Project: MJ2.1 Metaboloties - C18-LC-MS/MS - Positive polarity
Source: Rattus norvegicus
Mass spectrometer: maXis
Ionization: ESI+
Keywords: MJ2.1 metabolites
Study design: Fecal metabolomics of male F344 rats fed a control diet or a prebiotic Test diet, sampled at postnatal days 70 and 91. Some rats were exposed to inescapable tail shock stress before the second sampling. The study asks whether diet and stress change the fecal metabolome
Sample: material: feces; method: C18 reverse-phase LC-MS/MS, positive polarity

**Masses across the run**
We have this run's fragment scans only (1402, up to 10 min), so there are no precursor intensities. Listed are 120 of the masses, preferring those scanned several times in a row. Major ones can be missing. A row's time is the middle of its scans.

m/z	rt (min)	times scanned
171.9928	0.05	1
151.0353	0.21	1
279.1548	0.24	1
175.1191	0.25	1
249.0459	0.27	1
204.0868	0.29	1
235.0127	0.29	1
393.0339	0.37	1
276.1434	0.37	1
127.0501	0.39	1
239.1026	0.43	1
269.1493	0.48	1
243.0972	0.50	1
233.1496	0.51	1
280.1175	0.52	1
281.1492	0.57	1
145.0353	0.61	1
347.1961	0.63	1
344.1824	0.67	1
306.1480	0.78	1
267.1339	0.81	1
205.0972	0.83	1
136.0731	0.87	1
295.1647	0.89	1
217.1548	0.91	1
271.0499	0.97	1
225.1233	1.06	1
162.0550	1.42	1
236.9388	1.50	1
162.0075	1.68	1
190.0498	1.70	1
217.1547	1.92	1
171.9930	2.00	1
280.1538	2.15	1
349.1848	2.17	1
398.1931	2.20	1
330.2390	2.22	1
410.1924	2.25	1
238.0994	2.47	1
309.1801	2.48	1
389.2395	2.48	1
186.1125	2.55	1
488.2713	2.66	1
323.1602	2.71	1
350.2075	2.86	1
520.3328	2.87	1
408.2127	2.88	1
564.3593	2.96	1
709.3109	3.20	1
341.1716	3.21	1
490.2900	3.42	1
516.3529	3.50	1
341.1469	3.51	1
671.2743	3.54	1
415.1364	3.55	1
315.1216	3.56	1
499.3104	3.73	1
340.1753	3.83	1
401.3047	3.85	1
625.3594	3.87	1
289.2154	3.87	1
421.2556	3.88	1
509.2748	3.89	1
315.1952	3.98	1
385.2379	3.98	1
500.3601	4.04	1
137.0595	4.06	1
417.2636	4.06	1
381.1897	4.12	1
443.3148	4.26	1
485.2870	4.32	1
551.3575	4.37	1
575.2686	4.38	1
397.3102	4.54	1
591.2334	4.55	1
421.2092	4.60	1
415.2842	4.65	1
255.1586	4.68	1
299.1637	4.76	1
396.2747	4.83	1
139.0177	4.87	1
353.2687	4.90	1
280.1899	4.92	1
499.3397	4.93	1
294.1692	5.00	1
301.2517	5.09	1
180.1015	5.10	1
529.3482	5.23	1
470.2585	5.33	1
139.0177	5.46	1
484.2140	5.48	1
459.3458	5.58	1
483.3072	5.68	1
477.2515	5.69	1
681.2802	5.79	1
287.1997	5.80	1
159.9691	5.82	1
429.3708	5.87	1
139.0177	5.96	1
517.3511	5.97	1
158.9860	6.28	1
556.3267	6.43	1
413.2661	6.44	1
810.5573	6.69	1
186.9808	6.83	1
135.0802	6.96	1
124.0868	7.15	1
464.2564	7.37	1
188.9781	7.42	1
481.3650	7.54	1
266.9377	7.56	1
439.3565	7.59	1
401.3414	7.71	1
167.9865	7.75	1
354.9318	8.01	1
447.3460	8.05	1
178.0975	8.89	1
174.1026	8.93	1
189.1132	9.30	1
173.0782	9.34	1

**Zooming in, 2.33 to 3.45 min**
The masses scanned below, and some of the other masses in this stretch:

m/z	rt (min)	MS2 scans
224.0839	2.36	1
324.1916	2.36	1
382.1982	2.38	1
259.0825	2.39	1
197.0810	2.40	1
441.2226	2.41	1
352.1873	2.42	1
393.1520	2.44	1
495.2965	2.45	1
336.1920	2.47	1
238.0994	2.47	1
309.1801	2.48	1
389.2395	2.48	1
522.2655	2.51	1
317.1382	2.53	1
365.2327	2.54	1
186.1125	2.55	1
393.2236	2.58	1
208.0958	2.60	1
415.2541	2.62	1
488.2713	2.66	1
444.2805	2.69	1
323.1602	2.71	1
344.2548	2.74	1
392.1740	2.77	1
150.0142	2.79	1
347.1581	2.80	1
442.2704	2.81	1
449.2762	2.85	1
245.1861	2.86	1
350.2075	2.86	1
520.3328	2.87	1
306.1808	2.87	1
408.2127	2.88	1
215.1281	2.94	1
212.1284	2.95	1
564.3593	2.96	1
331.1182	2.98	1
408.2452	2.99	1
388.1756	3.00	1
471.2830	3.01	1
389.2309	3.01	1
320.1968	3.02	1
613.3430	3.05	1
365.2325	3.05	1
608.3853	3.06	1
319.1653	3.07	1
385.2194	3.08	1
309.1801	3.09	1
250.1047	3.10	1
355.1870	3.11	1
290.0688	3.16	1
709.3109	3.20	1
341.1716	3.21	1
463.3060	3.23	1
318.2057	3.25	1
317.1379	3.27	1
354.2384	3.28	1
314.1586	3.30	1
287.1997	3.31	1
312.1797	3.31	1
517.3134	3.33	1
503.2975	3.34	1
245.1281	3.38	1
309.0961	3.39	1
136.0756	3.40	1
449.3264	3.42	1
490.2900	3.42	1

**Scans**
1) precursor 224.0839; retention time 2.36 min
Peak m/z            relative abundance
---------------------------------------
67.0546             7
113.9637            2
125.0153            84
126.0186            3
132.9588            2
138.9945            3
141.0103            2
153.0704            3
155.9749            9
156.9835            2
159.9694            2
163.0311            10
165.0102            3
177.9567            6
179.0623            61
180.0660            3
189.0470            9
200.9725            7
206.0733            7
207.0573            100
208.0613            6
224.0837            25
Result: Ion formula C12H15ClNO+; adduct and structure open. Likely class: Benzene and substituted derivatives.
Peak assignments:
  67.0546 C5H7+
  125.0153 C7H6Cl+ (C5H9NO lost)
  163.0311 C10H8Cl+ (C2H7NO lost)
  179.0623 C11H12Cl+ (CH3NO lost)
  189.0470 C12H10Cl+ (H2O + NH3 lost)
  206.0733 C12H13ClN+ (H2O lost)
  207.0573 C12H12ClO+ (NH3 lost)
  224.0837 C12H15ClNO+ (precursor)

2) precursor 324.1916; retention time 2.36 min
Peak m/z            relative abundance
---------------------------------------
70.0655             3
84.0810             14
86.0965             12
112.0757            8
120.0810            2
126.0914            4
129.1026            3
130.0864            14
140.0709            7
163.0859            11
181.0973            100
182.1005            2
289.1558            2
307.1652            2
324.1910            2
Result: Formula only (level 4): C16H25N3O4, [M+H]+.
Peak assignments:
  84.0810 C5H10N+
  86.0965 C5H12N+
  112.0757 C6H10NO+
  130.0864 C6H12NO2+
  140.0709 C7H10NO2+
  163.0859 C9H11N2O+
  181.0973 C9H13N2O2+
  324.1910 C16H26N3O4+ (precursor)

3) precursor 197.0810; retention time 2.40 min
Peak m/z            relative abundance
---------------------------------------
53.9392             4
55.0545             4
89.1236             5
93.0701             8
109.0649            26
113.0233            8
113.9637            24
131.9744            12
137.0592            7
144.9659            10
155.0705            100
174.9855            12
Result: Ion formula C10H13O4+; adduct and structure open.
Peak assignments:
  55.0545 C4H7+
  93.0701 C7H9+
  109.0649 C7H9O+ (C3H4O3 lost)
  113.0233 C5H5O3+ (C5H8O lost)
  137.0592 C8H9O2+ (C2H4O2 lost)
  155.0705 C8H11O3+ (C2H2O lost)

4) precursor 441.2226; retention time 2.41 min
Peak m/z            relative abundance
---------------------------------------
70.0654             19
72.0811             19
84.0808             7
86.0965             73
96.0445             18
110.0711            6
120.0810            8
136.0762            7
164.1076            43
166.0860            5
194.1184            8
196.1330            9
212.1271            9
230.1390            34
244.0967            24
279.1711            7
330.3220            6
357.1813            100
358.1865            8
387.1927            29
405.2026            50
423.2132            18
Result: Likely formula C21H32N2O8 ([M+H]+, ion C21H33N2O8+). Likely class: Carboxylic acids and derivatives.
Peak assignments:
  70.0654 C4H8N+
  72.0811 C4H10N+
  84.0808 C5H10N+
  86.0965 C5H12N+
  96.0445 C5H6NO+
  120.0810 C8H10N+
  136.0762 C8H10NO+
  164.1076 C10H14NO+
  166.0860 C9H12NO2+
  194.1184 C11H16NO2+
  196.1330 C11H18NO2+
  212.1271 C11H18NO3+
  230.1390 C11H20NO4+
  279.1711 C15H23N2O3+
  357.1813 C20H25N2O4+
  387.1927 C21H27N2O5+ (3 H2O lost)
  405.2026 C21H29N2O6+ (2 H2O lost)
  423.2132 C21H31N2O7+ (H2O lost)

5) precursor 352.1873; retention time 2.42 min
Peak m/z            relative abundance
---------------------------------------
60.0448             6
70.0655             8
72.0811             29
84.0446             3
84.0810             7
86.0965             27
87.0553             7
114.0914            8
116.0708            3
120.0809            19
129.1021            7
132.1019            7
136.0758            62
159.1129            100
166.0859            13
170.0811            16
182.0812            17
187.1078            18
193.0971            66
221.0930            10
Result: Likely formula C17H25N3O5 ([M+H]+, ion C17H26N3O5+).
Peak assignments:
  60.0448 C2H6NO+
  70.0655 C4H8N+
  72.0811 C4H10N+
  84.0810 C5H10N+
  86.0965 C5H12N+
  87.0553 C3H7N2O+
  114.0914 C6H12NO+
  120.0809 C8H10N+
  129.1021 C6H13N2O+
  132.1019 C6H14NO2+
  136.0758 C8H10NO+
  159.1129 C7H15N2O2+
  166.0859 C9H12NO2+
  170.0811 C8H12NO3+
  182.0812 C9H12NO3+
  187.1078 C8H15N2O3+
  193.0971 C10H13N2O2+
  221.0930 C11H13N2O3+
Chance of each structure for C17H25N3O5 [M+H]+:
  12% Gly-Tyr-Ile, CCC(C)C(NC(=O)C(Cc1ccc(O)cc1)NC(=O)CN)C(=O)O
  10% Gly-Tyr-Leu, CC(C)CC(NC(=O)C(Cc1ccc(O)cc1)NC(=O)CN)C(=O)O
  78% none of these

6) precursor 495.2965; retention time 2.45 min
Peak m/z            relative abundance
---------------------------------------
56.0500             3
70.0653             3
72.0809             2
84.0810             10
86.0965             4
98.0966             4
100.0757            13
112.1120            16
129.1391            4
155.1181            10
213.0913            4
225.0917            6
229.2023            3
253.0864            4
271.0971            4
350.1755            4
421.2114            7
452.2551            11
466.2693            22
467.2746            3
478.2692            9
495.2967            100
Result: Likely formula C28H38N4O4 ([M+H]+, ion C28H39N4O4+). Likely class: Macrolactams.
Peak assignments:
  56.0500 C3H6N+
  70.0653 C4H8N+
  72.0809 C4H10N+
  84.0810 C5H10N+
  86.0965 C5H12N+
  98.0966 C6H12N+
  100.0757 C5H10NO+
  112.1120 C7H14N+
  129.1391 C7H17N2+
  155.1181 C8H15N2O+
  213.0913 C14H13O2+
  225.0917 C15H13O2+
  229.2023 C11H25N4O+
  253.0864 C16H13O3+
  350.1755 C22H24NO3+
  421.2114 C25H29N2O4+ (C3H10N2 lost)
  452.2551 C26H34N3O4+ (C2H5N lost)
  466.2693 C27H36N3O4+ (CH3N lost)
  478.2692 C28H36N3O4+ (NH3 lost)
  495.2967 C28H39N4O4+ (precursor)
Chance of each structure for C28H38N4O4 [M+H]+:
  18% O=C1CC2NCCCNCCCCN(CCCN1)C(=O)CCc1ccc(O)c(c1)Oc1ccc2cc1 (in silico)
  82% none of these

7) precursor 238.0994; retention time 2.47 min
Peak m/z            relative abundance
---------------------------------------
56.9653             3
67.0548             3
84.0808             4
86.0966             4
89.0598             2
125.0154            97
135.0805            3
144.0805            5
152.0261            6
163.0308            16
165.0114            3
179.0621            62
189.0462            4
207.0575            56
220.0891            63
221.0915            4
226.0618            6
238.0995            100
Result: C13H16ClNO, seen as [M+H]+. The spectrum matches Ketamine, CNC1(c2ccccc2Cl)CCCCC1=O (MSI level 2). Belongs to Benzenoids > Benzene and substituted derivatives.
Peak assignments:
  67.0548 C5H7+
  125.0154 C7H6Cl+ chlorobenzyl
  152.0261 C8H7ClN+ (C5H10O lost)
  163.0308 C10H8Cl+ (C3H9NO lost)
  179.0621 C11H12Cl+ (C2H5NO lost)
  189.0462 C12H10Cl+
  207.0575 C12H12ClO+ (CH5N lost)
  220.0891 C13H15ClN+ (H2O lost)
  238.0995 C13H17ClNO+ (precursor)

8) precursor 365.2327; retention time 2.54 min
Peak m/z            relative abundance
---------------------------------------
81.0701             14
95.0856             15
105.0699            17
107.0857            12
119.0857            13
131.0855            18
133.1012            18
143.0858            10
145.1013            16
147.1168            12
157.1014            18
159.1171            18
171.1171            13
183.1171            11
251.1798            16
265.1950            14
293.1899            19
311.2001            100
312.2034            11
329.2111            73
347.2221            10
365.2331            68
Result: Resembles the [M+H-H2O]+ spectrum of 3alpha,6beta,7beta,12alpha-Tetrahydroxy-5beta-cholan-24-oic Acid (CC(CCC(=O)O)C1CCC2C3C(O)C(O)C4CC(O)CCC4(C)C3CC(O)C12C, m/z 407.2792); the precursor differs by -C3H6. Ion formula C21H33O5+. The formula is firmer than the structure.
Peak assignments:
  95.0856 C7H11+
  105.0699 C8H9+
  119.0857 C9H11+
  131.0855 C10H11+
  133.1012 C10H13+
  143.0858 C11H11+
  145.1013 C11H13+
  147.1168 C11H15+
  157.1014 C12H13+
  159.1171 C12H15+
  171.1171 C13H15+
  183.1171 C14H15+
  265.1950 C20H25+
  293.1899 C21H25O+
  311.2001 C21H27O2+ (3 H2O lost)
  329.2111 C21H29O3+ (2 H2O lost)
  365.2331 C21H33O5+ (precursor)

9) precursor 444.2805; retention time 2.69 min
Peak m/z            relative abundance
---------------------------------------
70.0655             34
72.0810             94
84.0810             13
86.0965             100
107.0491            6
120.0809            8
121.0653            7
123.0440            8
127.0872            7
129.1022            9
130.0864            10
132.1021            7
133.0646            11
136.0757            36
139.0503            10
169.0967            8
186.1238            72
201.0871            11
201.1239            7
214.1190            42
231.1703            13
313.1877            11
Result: Likely formula C20H37N5O6 ([M+H]+, ion C20H38N5O6+).
Peak assignments:
  70.0655 C4H8N+
  72.0810 C4H10N+
  84.0810 C5H10N+
  86.0965 C5H12N+
  107.0491 C7H7O+
  120.0809 C8H10N+
  121.0653 C8H9O+
  123.0440 C7H7O2+
  127.0872 C6H11N2O+
  129.1022 C6H13N2O+
  130.0864 C6H12NO2+
  132.1021 C6H14NO2+
  133.0646 C9H9O+
  136.0757 C8H10NO+
  139.0503 C6H7N2O2+
  169.0967 C8H13N2O2+
  186.1238 C8H16N3O2+
  201.0871 C8H13N2O4+
  201.1239 C9H17N2O3+
  214.1190 C9H16N3O3+
  231.1703 C11H23N2O3+
  313.1877 C14H25N4O4+

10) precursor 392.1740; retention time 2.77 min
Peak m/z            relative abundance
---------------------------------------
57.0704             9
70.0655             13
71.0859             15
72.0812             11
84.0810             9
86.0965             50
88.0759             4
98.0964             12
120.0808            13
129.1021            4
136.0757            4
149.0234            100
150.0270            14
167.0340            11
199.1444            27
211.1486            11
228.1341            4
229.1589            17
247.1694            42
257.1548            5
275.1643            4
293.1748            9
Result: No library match. Formula: undetermined. By mass alone: 120.0808 C8H10N+, 98.0964 C6H12N+, 86.0965 C5H12N+, 84.0810 C5H10N+, 72.0812 C4H10N+, 71.0859 C5H11+, 70.0655 C4H8N+, 57.0704 C4H9+.

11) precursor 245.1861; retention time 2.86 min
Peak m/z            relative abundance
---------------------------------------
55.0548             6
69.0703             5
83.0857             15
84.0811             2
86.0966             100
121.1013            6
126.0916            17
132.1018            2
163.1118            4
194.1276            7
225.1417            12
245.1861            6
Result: Likely formula C12H24N2O3 ([M+H]+, ion C12H25N2O3+). Likely class: Carboxylic acids and derivatives.
Peak assignments:
  55.0548 C4H7+
  69.0703 C5H9+
  83.0857 C6H11+
  86.0966 C5H12N+
  121.1013 C9H13+
  126.0916 C7H12NO+
  245.1861 C12H25N2O3+ (precursor)
Chance of each structure for C12H24N2O3 [M+H]+:
  6% Isoleucylisoleucine, CCC(C)C(N)C(=O)NC(C(=O)O)C(C)CC
  5% Leucylleucine, CC(C)CC(N)C(=O)NC(CC(C)C)C(=O)O
  5% H-Leu-Ile-OH, CCC(C)C(NC(=O)C(N)CC(C)C)C(=O)O
  4% H-Ile-Leu-OH, CCC(C)C(N)C(=O)NC(CC(C)C)C(=O)O
  80% none of these

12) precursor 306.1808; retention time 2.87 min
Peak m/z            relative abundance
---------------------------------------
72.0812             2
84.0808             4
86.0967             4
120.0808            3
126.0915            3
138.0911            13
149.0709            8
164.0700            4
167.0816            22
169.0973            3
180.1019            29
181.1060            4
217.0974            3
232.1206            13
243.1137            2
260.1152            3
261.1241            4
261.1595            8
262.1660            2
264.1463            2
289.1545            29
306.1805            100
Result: Ion formula C16H24N3O3+; adduct and structure open.
Peak assignments:
  72.0812 C4H10N+
  84.0808 C5H10N+
  86.0967 C5H12N+
  120.0808 C8H10N+
  126.0915 C7H12NO+
  138.0911 C8H12NO+
  149.0709 C8H9N2O+
  164.0700 C9H10NO2+
  167.0816 C8H11N2O2+
  169.0973 C8H13N2O2+
  180.1019 C10H14NO2+
  217.0974 C12H13N2O2+ (C4H11NO lost)
  232.1206 C13H16N2O2+•
  243.1137 C14H15N2O2+
  260.1152 C14H16N2O3+•
  261.1241 C14H17N2O3+ (C2H7N lost)
  261.1595 C15H21N2O2+ (CH3NO lost)
  289.1545 C16H21N2O3+ (NH3 lost)
  306.1805 C16H24N3O3+ (precursor)

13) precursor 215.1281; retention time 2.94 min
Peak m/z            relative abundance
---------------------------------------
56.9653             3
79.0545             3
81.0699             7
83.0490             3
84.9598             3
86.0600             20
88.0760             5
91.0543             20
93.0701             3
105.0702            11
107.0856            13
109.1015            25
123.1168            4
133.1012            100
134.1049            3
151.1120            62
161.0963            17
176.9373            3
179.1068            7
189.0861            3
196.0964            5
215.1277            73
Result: Likely formula C11H18O4 ([M+H]+, ion C11H19O4+).
Peak assignments:
  81.0699 C6H9+
  91.0543 C7H7+
  105.0702 C8H9+
  107.0856 C8H11+
  109.1015 C8H13+
  133.1012 C10H13+
  151.1120 C10H15O+ (CH2O2 + H2O lost)
  161.0963 C11H13O+ (3 H2O lost)
  179.1068 C11H15O2+ (2 H2O lost)
  215.1277 C11H19O4+ (precursor)

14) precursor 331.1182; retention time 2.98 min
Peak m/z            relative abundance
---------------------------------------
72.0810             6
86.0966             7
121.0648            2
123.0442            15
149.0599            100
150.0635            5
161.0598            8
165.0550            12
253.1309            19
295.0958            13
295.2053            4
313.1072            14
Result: Likely formula C18H18O6 ([M+H]+, ion C18H19O6+). Likely class: Furanoid lignans.
Peak assignments:
  123.0442 C7H7O2+
  149.0599 C9H9O2+
  161.0598 C10H9O2+
  165.0550 C9H9O3+
  295.0958 C18H15O4+ (2 H2O lost)
  313.1072 C18H17O5+ (H2O lost)
Chance of each structure for C18H18O6 [M+H]+:
  13% 3,4-bis[(3,4-dihydroxyphenyl)methyl]oxolan-2-one, O=C1OCC(Cc2ccc(O)c(O)c2)C1Cc1ccc(O)c(O)c1
  6% O=C1OCC(Cc2cc(O)cc(O)c2)C1Cc1cc(O)cc(O)c1 (in silico)
  81% none of these

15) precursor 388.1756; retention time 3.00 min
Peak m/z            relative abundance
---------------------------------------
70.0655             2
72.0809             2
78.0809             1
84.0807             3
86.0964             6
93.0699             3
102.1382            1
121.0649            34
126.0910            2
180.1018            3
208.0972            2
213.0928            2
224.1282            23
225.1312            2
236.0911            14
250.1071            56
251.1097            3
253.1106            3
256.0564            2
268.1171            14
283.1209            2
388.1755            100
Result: Ion formula C21H26NO6+; adduct and structure open.
Peak assignments:
  70.0655 C4H8N+
  84.0807 C5H10N+
  86.0964 C5H12N+
  93.0699 C7H9+
  121.0649 C8H9O+
  180.1018 C10H14NO2+
  224.1282 C12H18NO3+
  236.0911 C12H14NO4+
  250.1071 C13H16NO4+
  268.1171 C13H18NO5+
  388.1755 C21H26NO6+ (precursor)

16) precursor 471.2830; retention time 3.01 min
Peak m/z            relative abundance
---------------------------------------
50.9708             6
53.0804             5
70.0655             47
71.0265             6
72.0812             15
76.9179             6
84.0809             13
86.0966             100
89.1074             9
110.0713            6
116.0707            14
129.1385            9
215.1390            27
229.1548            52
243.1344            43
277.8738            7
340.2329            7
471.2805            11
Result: Likely formula C22H38N4O7 ([M+H]+, ion C22H39N4O7+).
Peak assignments:
  70.0655 C4H8N+
  72.0812 C4H10N+
  84.0809 C5H10N+
  86.0966 C5H12N+
  89.1074 C4H13N2+
  110.0713 C5H8N3+
  116.0707 C5H10NO2+
  129.1385 C7H17N2+
  215.1390 C10H19N2O3+
  229.1548 C11H21N2O3+
  243.1344 C11H19N2O4+
  340.2329 C15H34NO7+
  471.2805 C22H39N4O7+ (precursor)

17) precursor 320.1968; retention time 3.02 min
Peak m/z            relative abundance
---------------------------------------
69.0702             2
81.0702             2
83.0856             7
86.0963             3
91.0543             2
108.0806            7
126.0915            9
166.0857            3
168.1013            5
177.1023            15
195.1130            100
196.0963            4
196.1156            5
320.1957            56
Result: Best ion formula, uncertain: C17H26N3O3+. This ion alone may not settle the call.
Peak assignments:
  83.0856 C6H11+
  108.0806 C7H10N+
  126.0915 C7H12NO+
  168.1013 C9H14NO2+
  177.1023 C10H13N2O+
  195.1130 C10H15N2O2+
  196.0963 C10H14NO3+
  320.1957 C17H26N3O3+ (precursor)

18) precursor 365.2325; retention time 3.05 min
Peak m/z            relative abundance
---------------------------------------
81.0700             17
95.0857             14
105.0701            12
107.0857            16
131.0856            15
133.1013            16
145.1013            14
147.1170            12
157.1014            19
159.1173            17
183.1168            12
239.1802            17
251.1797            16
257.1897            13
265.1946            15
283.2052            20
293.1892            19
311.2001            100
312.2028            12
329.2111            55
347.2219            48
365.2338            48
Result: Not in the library, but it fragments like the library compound (CC(CCC(=O)O)C1CCC2C3C(=O)C(O)C4CC(O)CCC4(C)C3CCC12C) offset by -42.0470 = -C3H6. Formula C21H32O5, [M+H]+. The scaffold is a hypothesis.
Peak assignments:
  81.0700 C6H9+
  95.0857 C7H11+
  105.0701 C8H9+
  107.0857 C8H11+
  131.0856 C10H11+
  133.1013 C10H13+
  145.1013 C11H13+
  147.1170 C11H15+
  157.1014 C12H13+
  159.1173 C12H15+
  183.1168 C14H15+
  239.1802 C18H23+
  251.1797 C19H23+
  265.1946 C20H25+
  283.2052 C20H27O+
  293.1892 C21H25O+
  311.2001 C21H27O2+ (3 H2O lost)
  329.2111 C21H29O3+ (2 H2O lost)
  347.2219 C21H31O4+ (H2O lost)
  365.2338 C21H33O5+ (precursor)

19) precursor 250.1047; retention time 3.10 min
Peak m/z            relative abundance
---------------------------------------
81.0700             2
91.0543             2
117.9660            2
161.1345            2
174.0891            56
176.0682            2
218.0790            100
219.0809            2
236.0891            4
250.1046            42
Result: Likely formula C11H17NO4 ([M+Na]+, ion C11H17NNaO4+).
Peak assignments:
  174.0891 C9H13NNaO+ (C2H4O3 lost)
  218.0790 C10H13NNaO3+ (CH4O lost)
  236.0891 C10H15NNaO4+ (CH2 lost)
  250.1046 C11H17NNaO4+ (precursor)

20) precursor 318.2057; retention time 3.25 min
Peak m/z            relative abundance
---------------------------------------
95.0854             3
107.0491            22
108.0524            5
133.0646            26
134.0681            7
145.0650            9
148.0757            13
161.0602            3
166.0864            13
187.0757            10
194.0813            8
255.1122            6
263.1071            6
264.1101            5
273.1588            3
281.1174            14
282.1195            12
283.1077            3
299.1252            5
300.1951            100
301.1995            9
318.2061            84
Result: Best ion formula, uncertain: C19H28NO3+.
Peak assignments:
  107.0491 C7H7O+
  133.0646 C9H9O+
  145.0650 C10H9O+
  148.0757 C9H10NO+
  166.0864 C9H12NO2+
  187.0757 C12H11O2+
  194.0813 C10H12NO3+
  300.1951 C19H26NO2+ (H2O lost)
  318.2061 C19H28NO3+ (precursor)

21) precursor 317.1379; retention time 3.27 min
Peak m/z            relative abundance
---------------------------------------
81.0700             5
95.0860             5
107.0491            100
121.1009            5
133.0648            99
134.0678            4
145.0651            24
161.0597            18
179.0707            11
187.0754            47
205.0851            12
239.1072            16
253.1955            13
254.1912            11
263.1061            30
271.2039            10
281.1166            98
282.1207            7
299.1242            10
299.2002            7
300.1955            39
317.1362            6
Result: Best ion formula, uncertain: C18H21O5+.
Peak assignments:
  81.0700 C6H9+
  95.0860 C7H11+
  107.0491 C7H7O+
  121.1009 C9H13+
  133.0648 C9H9O+
  145.0651 C10H9O+
  161.0597 C10H9O2+
  179.0707 C10H11O3+
  187.0754 C12H11O2+
  205.0851 C12H13O3+
  239.1072 C16H15O2+ (C2H6O3 lost)
  263.1061 C18H15O2+ (3 H2O lost)
  281.1166 C18H17O3+ (2 H2O lost)
  317.1362 C18H21O5+ (precursor)

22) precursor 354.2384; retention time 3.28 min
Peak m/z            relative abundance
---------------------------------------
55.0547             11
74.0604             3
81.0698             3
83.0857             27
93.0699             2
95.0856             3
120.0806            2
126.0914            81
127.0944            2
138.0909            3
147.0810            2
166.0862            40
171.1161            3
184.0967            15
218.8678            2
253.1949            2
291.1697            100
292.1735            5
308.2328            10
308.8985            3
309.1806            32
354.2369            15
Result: Ion formula C18H32N3O4+; adduct and structure open.
Peak assignments:
  55.0547 C4H7+
  83.0857 C6H11+
  126.0914 C7H12NO+
  166.0862 C9H12NO2+
  184.0967 C9H14NO3+
  291.1697 C16H23N2O3+
  308.2328 C17H30N3O2+ (CH2O2 lost)
  309.1806 C16H25N2O4+ (C2H7N lost)
  354.2369 C18H32N3O4+ (precursor)

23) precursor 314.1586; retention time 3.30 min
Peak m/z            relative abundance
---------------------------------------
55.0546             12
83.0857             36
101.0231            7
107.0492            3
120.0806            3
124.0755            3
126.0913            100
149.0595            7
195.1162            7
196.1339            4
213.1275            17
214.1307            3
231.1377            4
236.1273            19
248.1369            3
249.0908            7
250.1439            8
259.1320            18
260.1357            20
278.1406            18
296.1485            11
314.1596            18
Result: Ion formula C15H24NO6+; adduct and structure open. Likely class: Carboxylic acids and derivatives.
Peak assignments:
  55.0546 C4H7+
  83.0857 C6H11+
  101.0231 C4H5O3+
  126.0913 C7H12NO+
  149.0595 C9H9O2+
  236.1273 C13H18NO3+ (C2H6O3 lost)
  250.1439 C14H20NO3+ (CH2O2 + H2O lost)
  296.1485 C15H22NO5+ (H2O lost)
  314.1596 C15H24NO6+ (precursor)

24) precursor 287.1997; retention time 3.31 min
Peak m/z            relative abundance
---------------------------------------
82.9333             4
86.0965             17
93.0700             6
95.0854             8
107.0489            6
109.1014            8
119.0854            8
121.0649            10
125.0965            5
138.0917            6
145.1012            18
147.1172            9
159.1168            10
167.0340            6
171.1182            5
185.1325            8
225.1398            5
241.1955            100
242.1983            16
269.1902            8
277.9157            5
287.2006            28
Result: The ion is best explained as C19H27O2+.
Peak assignments:
  93.0700 C7H9+
  95.0854 C7H11+
  107.0489 C7H7O+
  109.1014 C8H13+
  119.0854 C9H11+
  121.0649 C8H9O+
  125.0965 C8H13O+
  145.1012 C11H13+
  147.1172 C11H15+
  159.1168 C12H15+
  185.1325 C14H17+
  241.1955 C18H25+ (CH2O2 lost)
  269.1902 C19H25O+ (H2O lost)
  287.2006 C19H27O2+ (precursor)

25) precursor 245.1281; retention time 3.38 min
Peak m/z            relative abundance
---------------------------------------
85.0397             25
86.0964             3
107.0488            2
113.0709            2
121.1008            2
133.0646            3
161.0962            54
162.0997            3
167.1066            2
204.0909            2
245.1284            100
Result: Ion formula C14H17N2O2+; adduct and structure open. A better scan would help confirm this.
Peak assignments:
  85.0397 C3H5N2O+
  86.0964 C5H12N+
  133.0646 C9H9O+
  161.0962 C11H13O+ (C3H4N2O lost)
  245.1284 C14H17N2O2+ (precursor)

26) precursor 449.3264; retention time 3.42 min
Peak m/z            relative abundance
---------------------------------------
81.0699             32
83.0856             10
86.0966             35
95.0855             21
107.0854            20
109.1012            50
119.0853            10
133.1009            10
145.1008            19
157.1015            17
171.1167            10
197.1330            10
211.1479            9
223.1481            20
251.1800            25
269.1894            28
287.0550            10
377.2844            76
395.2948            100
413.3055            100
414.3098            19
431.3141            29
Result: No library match. Formula: undetermined. Neutral losses: 2 H2O to 413.3055, 3 H2O to 395.2948. By mass alone: 171.1167 C13H15+, 157.1015 C12H13+, 145.1008 C11H13+, 133.1009 C10H13+, 119.0853 C9H11+, 109.1012 C8H13+, 107.0854 C8H11+, 95.0855 C7H11+, 86.0966 C5H12N+, 83.0856 C6H11+, 81.0699 C6H9+.

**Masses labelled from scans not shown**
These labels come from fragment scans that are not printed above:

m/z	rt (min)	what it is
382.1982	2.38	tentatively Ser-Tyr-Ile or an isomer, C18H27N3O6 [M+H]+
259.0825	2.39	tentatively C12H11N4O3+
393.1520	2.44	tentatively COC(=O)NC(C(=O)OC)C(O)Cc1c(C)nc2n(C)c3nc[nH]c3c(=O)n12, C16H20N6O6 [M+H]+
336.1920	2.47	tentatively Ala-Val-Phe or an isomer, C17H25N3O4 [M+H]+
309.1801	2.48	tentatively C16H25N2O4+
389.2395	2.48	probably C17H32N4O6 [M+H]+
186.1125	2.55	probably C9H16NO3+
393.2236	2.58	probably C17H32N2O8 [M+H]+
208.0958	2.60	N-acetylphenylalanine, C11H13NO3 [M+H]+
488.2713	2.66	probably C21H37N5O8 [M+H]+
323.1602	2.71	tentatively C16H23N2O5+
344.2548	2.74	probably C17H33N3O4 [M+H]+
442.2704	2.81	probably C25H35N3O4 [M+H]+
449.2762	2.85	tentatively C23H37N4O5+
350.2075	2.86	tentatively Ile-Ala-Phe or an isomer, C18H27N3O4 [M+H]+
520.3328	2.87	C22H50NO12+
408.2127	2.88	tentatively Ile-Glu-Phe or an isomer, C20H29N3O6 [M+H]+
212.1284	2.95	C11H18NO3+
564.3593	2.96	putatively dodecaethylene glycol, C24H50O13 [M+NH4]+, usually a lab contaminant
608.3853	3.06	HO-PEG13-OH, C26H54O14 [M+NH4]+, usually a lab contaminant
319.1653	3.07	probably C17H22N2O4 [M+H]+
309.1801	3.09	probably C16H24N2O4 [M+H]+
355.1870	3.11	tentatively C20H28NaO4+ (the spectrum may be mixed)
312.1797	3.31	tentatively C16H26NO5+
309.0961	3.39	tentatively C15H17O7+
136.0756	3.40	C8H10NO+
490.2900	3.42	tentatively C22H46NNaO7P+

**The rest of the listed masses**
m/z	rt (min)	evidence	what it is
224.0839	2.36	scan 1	C12H15ClNO+
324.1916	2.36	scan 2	probably C16H25N3O4 [M+H]+
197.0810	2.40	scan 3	C10H13O4+
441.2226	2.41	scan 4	probably C21H32N2O8 [M+H]+
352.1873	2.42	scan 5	probably C17H25N3O5 [M+H]+
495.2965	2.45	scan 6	probably C28H38N4O4 [M+H]+
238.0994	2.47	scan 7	putatively Ketamine, C13H16ClNO [M+H]+
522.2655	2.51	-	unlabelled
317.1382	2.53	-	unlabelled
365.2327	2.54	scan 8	C21H33O5+
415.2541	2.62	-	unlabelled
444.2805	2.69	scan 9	probably C20H37N5O6 [M+H]+
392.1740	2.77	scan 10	unlabelled
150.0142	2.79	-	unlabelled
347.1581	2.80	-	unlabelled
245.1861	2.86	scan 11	probably C12H24N2O3 [M+H]+
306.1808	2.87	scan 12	C16H24N3O3+
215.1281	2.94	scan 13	probably C11H18O4 [M+H]+
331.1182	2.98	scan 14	probably C18H18O6 [M+H]+
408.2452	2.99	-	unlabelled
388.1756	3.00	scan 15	C21H26NO6+
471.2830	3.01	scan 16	probably C22H38N4O7 [M+H]+
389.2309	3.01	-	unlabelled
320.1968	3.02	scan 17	tentatively C17H26N3O3+
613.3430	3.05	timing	probably [M+Na]+ of the molecule that gives 608.3853 (HO-PEG13-OH), usually a lab contaminant
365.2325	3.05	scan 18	probably C21H32O5 [M+H]+
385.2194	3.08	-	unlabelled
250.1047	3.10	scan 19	probably C11H17NO4 [M+Na]+
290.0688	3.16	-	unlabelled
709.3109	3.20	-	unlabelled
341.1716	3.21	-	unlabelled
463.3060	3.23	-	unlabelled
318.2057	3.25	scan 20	tentatively C19H28NO3+
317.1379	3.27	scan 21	tentatively C18H21O5+
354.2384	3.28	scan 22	C18H32N3O4+
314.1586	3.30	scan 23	C15H24NO6+
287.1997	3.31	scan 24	C19H27O2+
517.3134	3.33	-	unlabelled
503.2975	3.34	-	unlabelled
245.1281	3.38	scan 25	probably C14H17N2O2+
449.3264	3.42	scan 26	unlabelled

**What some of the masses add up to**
- At 3.06 min, 2 masses probably come from one molecule, HO-PEG13-OH (C26H54O14), usually a lab contaminant: 608.3853 [M+NH4]+ and 613.3430 [M+Na]+.